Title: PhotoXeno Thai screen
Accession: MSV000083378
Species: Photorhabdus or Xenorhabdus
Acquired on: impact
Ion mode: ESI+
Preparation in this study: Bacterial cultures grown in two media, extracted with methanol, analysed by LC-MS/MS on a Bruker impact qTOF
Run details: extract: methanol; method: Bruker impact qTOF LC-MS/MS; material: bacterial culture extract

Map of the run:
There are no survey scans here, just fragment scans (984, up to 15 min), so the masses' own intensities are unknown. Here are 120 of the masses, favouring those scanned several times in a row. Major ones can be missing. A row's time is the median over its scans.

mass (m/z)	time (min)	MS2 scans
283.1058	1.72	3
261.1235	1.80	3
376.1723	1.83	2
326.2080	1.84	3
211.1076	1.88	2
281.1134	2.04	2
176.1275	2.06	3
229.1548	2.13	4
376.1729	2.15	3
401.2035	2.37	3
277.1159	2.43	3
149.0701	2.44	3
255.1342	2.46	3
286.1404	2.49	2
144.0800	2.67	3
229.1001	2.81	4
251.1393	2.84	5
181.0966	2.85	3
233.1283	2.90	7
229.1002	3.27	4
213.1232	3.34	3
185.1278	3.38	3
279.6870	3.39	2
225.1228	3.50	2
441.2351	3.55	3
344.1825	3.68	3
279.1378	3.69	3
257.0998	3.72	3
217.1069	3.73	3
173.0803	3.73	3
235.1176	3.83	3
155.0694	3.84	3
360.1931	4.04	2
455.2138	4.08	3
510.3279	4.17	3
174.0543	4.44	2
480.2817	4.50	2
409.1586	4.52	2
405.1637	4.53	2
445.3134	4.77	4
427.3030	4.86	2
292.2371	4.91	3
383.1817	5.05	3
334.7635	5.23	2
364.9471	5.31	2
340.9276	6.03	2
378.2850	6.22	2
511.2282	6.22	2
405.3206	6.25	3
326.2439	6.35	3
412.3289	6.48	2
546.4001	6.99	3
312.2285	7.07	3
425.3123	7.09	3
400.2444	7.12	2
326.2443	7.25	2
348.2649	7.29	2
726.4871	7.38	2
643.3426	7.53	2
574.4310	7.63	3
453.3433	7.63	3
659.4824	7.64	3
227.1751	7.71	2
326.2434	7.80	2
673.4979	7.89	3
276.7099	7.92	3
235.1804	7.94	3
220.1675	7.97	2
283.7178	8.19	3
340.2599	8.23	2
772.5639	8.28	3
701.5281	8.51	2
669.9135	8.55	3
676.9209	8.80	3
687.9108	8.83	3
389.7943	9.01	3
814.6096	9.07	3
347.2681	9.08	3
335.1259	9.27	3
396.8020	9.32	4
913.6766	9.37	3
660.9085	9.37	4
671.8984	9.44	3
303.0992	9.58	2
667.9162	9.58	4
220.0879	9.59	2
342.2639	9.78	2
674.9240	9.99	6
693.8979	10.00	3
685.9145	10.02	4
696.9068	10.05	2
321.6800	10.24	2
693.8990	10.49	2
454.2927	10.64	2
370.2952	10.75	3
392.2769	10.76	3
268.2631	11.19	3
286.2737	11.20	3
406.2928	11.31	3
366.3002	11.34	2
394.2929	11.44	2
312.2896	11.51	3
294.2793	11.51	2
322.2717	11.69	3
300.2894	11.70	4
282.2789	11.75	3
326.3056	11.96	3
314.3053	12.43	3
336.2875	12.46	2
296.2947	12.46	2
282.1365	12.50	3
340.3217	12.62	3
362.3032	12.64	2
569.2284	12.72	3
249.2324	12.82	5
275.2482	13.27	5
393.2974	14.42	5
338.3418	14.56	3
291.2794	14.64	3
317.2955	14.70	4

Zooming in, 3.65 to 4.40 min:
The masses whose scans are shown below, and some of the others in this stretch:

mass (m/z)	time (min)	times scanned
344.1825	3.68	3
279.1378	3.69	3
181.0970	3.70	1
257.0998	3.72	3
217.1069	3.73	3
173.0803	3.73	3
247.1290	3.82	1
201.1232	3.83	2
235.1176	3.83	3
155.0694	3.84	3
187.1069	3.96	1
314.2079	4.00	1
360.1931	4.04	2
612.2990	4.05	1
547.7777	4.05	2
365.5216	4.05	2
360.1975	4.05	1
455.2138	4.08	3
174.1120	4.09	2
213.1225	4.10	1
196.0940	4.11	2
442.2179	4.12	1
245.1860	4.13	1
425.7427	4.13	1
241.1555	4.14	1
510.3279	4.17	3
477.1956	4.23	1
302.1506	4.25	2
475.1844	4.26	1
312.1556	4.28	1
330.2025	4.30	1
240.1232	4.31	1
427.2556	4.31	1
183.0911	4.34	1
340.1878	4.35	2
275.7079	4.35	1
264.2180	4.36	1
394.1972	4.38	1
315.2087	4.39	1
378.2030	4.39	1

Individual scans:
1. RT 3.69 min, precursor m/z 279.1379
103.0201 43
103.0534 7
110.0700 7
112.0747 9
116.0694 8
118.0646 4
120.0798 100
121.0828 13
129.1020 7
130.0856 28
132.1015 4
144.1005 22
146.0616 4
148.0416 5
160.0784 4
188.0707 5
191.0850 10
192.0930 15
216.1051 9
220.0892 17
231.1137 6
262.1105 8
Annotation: Formula candidates: C11H23N2O4S+ 0.11. Fragments with one fitting formula: 116.0694 C5H10NO2+.

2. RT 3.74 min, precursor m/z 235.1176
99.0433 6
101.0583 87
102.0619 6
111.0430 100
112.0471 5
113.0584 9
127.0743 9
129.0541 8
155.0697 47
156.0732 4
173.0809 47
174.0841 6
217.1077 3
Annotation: Best ion formula, uncertain: C9H16N4NaO2+. This ion alone may not settle the call. Confidence 0.60.

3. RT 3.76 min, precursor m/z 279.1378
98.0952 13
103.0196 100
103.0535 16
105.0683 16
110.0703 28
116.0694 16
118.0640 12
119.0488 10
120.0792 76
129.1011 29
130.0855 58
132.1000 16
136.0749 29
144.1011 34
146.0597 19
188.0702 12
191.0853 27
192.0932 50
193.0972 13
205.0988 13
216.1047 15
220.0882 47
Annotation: Formula candidates: C11H23N2O4S+ 0.35. Fragments with one fitting formula: 116.0694 C5H10NO2+, 98.0952 C6H12N+.

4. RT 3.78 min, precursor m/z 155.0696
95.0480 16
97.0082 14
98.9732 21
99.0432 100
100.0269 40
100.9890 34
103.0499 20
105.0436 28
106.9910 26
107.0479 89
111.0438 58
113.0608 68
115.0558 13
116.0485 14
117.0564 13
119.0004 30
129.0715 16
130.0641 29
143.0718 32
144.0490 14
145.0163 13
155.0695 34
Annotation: Best ion formula, uncertain: C8H11O3+. Some main peaks are unassigned, so the spectrum may be mixed.

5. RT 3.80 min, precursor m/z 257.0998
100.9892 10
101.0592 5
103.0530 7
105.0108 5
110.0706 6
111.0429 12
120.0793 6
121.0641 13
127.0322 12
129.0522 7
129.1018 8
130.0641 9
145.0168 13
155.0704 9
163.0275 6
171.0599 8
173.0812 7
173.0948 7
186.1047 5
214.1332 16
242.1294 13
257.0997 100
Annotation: Neutral losses: C6H10O4 to 111.0429.

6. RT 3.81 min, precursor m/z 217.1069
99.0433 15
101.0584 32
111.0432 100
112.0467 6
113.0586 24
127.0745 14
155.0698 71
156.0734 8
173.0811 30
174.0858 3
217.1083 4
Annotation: [M+Na]+ of C9H14N4O; best candidate, uncertain: Azimexon, CC(C)(N1CC1C#N)N1CC1C(N)=O. A better scan would help confirm this. Confidence 0.55.
Chance of each structure for C9H14N4O [M+Na]+: Azimexon, CC(C)(N1CC1C#N)N1CC1C(N)=O, p=55% | other, p=45%

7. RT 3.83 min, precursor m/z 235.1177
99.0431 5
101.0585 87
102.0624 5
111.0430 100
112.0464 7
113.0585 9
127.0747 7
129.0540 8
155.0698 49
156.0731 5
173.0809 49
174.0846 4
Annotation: Best ion formula, uncertain: C9H16N4NaO2+. This ion alone may not settle the call. Confidence 0.54.

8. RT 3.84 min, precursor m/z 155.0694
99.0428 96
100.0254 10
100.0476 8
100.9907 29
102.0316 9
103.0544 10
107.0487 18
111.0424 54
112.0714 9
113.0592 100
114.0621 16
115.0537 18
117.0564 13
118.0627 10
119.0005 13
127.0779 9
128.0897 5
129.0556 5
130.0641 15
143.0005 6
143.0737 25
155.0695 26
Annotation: Fragments: 113.0592 C6H9O2+, 99.0428 C5H7O2+. Best ion formula, uncertain: C8H11O3+. Confidence 0.64.

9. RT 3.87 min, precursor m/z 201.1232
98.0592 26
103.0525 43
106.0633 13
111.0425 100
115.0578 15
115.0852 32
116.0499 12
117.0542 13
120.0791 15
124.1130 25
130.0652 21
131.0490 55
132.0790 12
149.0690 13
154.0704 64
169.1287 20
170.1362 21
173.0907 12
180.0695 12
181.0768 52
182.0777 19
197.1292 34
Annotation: Neutral losses: C2H4 to 173.0907. Fragments with one fitting formula: 124.1130 C8H14N+, 115.0852 C5H11N2O+.

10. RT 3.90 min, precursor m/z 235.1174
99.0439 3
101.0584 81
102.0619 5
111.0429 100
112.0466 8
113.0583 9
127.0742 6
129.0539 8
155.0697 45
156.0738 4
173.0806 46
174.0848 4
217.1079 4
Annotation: Fragment formulas: 217.1079 C11H13N4O+, 173.0806 C9H9N4+, 127.0742 C7H11O2+, 113.0583 C6H9O2+, 111.0429 C6H7O2+, 101.0584 C5H9O2+. Formula only (level 4): C11H11N3O2, [M+NH4]+.

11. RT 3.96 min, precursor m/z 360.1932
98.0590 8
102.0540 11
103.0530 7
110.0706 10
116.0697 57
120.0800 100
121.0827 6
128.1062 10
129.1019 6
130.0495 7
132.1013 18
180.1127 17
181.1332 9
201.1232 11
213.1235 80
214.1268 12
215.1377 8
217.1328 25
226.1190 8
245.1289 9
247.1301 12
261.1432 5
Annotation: Likely Phe-Pro-Pro, NC(Cc1ccccc1)C(=O)N1CCCC1C(=O)N1CCCC1C(=O)O or a close isomer (C19H25N3O4, [M+H]+). Confidence 0.73. Likely class: Polypeptides.

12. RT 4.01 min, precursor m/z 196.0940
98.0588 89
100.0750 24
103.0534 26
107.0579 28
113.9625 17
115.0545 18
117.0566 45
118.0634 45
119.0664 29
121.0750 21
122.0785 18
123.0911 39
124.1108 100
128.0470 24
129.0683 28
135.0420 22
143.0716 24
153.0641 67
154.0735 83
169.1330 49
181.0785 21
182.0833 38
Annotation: The ion is C8H15NNaO3+. This ion alone may not settle the call. Some main peaks are unassigned, so the spectrum may be mixed.

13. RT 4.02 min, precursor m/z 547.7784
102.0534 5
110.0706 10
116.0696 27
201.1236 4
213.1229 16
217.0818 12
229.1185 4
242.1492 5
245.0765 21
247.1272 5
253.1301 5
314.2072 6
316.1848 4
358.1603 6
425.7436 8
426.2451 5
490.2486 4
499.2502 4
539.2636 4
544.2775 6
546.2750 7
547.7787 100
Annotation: Fragments with one fitting formula: 116.0696 C5H10NO2+, 102.0534 C4H8NO2+.

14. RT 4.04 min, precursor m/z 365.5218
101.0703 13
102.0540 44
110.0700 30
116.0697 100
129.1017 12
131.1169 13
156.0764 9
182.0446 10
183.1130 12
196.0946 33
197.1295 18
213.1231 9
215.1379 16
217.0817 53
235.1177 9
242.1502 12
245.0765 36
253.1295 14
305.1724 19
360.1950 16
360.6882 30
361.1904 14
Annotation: Fragments with one fitting formula: 116.0697 C5H10NO2+, 102.0540 C4H8NO2+, 101.0703 C4H9N2O+.

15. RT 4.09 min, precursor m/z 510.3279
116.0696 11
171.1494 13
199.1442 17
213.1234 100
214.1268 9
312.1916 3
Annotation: Fragment formulas: 213.1234 C10H17N2O3+, 199.1442 C10H19N2O2+, 171.1494 C9H19N2O+, 116.0696 C5H10NO2+. Likely CC(C)C(N)C(=O)NC(C(=O)NC(C(=O)N1CCCC1C(=O)N1CCCC1C(=O)O)C(C)C)C(C)C or a close isomer (C25H43N5O6, [M+H]+). Confidence 0.78. Likely class: Polypeptides.

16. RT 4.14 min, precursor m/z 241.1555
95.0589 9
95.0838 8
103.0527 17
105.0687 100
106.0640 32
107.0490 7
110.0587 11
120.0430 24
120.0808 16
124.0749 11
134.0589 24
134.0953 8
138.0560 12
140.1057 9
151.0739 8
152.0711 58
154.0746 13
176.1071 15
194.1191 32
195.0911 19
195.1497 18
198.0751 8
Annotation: Formula candidates: C12H21N2O3+ 0.25. Neutral losses: CH2O2 to 195.1497.

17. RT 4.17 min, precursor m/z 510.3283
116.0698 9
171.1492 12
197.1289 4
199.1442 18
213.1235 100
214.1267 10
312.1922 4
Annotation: Fragment formulas: 312.1922 C15H26N3O4+, 213.1235 C10H17N2O3+, 199.1442 C10H19N2O2+, 171.1492 C9H19N2O+, 116.0698 C5H10NO2+. Likely CC(C)C(N)C(=O)NC(C(=O)NC(C(=O)N1CCCC1C(=O)N1CCCC1C(=O)O)C(C)C)C(C)C or a close isomer (C25H43N5O6, [M+H]+). Confidence 0.78. Likely class: Polypeptides.

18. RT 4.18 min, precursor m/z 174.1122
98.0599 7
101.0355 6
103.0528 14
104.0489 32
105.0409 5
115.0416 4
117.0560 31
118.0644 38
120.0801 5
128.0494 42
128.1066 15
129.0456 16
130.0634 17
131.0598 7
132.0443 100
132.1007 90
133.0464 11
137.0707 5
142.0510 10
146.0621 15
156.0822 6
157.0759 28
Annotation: Ion C8H16NO3+, likely [M+H]+ of C8H15NO3; structure open.

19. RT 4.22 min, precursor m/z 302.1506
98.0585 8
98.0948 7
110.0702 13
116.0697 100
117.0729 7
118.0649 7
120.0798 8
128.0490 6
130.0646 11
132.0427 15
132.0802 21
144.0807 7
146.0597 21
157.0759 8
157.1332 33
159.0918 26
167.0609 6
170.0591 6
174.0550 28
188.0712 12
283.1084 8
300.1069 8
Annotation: Formula candidates: C13H24N3O3S+ 0.13. Fragments with one fitting formula: 116.0697 C5H10NO2+, 98.0948 C6H12N+.

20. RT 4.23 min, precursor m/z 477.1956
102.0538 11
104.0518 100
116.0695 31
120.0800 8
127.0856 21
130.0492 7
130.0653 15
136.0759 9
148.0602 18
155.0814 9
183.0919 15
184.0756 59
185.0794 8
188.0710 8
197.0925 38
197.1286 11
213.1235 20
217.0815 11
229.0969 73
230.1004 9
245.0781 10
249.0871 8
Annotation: Fragments with one fitting formula: 116.0695 C5H10NO2+, 102.0538 C4H8NO2+.

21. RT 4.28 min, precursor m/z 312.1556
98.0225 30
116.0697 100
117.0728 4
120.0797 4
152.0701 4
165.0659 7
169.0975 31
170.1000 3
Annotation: Ion C14H22N3O5+, likely [M+H]+ of C14H21N3O5; structure open. Confidence 0.76. Likely class: Carboxylic acids and derivatives.

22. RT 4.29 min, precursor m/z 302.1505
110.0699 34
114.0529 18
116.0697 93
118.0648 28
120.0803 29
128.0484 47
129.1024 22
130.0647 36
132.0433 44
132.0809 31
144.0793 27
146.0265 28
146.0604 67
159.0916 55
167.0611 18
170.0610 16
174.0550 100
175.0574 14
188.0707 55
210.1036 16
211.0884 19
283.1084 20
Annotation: Tentatively trp-pro, NC(Cc1c[nH]c2ccccc12)C(=O)N1CCCC1C(=O)O or a related isomer (C16H19N3O3, [M+H]+). A better scan would help confirm this. Confidence 0.60.

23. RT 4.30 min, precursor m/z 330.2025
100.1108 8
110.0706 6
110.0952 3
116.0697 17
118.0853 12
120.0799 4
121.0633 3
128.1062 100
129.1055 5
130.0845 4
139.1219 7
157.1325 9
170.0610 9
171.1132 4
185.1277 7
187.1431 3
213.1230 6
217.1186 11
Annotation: Assigned product ions: 128.1062 C7H14NO+, 118.0853 C5H12NO2+, 116.0697 C5H10NO2+. Best ion formula, uncertain: C15H28N3O5+. Confidence 0.56.

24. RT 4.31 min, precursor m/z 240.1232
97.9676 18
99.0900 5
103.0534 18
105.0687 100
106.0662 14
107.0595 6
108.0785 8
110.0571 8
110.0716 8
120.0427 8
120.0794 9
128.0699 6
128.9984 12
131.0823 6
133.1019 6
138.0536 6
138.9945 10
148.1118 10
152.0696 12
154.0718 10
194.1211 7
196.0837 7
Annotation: Ion C12H18NO4+, likely [M+H]+ of C12H17NO4; structure open. A better scan would help confirm this. Confidence 0.81.
Chance of each structure for C12H17NO4 [M+H]+: CC1=C(C(=O)O)C(C(C)C)C(C(=O)O)=C(C)N1, p=13% | CCCC1C(C(=O)O)=C(C)NC(C)=C1C(=O)O, p=8% | other, p=79%

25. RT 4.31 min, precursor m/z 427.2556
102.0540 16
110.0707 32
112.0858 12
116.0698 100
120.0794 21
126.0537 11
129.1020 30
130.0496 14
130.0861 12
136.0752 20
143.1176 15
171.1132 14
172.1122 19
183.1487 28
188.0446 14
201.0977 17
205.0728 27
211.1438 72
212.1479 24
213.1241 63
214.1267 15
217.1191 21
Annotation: Ion C20H35N4O6+, likely [M+H]+ of C20H34N4O6; structure open. A better scan would help confirm this. Confidence 0.90.

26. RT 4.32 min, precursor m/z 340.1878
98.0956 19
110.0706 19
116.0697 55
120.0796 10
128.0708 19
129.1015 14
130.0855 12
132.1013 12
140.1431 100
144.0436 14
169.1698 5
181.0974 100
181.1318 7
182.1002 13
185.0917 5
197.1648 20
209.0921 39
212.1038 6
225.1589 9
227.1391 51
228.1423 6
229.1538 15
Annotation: Formula candidates: C13H30N3O5S+ 0.08. Fragments with one fitting formula: 169.1698 C10H21N2+, 140.1431 C9H18N+, 116.0697 C5H10NO2+, 98.0956 C6H12N+.

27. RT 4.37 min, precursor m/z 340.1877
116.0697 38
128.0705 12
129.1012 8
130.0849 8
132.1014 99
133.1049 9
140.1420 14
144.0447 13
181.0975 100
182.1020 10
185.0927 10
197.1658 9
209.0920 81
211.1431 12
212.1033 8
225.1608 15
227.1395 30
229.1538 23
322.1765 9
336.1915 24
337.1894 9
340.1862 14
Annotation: Best ion formula, uncertain: C16H26N3O5+. A better scan would help confirm this. Confidence 0.62.

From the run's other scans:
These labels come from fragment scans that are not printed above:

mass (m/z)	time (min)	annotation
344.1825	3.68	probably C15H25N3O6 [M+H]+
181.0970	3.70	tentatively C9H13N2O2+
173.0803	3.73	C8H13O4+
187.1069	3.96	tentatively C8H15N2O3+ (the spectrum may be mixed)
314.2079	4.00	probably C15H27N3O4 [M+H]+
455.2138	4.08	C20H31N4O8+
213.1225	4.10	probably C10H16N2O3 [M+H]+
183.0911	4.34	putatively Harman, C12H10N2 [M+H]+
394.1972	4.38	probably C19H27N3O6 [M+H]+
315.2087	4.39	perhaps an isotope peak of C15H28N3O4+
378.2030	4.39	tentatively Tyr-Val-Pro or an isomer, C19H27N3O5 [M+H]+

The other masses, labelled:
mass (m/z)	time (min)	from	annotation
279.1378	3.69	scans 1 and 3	unlabelled
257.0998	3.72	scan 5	unlabelled
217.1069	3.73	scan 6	tentatively Azimexon, C9H14N4O [M+Na]+
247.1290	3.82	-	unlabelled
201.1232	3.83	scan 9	unlabelled
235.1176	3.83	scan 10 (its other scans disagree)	probably C11H11N3O2 [M+NH4]+
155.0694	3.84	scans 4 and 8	tentatively C8H11O3+ (the spectrum may be mixed)
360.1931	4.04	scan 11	likely Phe-Pro-Pro or an isomer, C19H25N3O4 [M+H]+
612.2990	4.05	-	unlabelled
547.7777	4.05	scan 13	unlabelled
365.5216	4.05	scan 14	unlabelled
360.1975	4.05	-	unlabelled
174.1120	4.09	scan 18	probably C8H15NO3 [M+H]+
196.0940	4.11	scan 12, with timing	probably [M+Na]+ of the molecule that gives 174.1120 (C8H15NO3)
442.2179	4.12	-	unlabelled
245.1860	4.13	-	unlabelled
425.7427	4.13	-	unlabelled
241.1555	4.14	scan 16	unlabelled
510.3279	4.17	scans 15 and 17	likely CC(C)C(N)C(=O)NC(C(=O)NC(C(=O)N1CCCC1C(=O)N1CCCC1C(=O)O)C(C)C)C(C)C or an isomer, C25H43N5O6 [M+H]+
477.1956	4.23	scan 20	unlabelled
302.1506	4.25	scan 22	tentatively trp-pro or an isomer, C16H19N3O3 [M+H]+
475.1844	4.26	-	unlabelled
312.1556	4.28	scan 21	probably C14H21N3O5 [M+H]+
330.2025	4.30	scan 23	tentatively C15H28N3O5+
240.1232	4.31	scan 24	probably C12H17NO4 [M+H]+
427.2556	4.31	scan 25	probably C20H34N4O6 [M+H]+
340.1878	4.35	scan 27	tentatively C16H26N3O5+
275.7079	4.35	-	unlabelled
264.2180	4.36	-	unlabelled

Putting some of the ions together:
- At 4.09 min, 2 masses probably come from one molecule, C8H15NO3: 174.1120 [M+H]+ and 196.0940 [M+Na]+.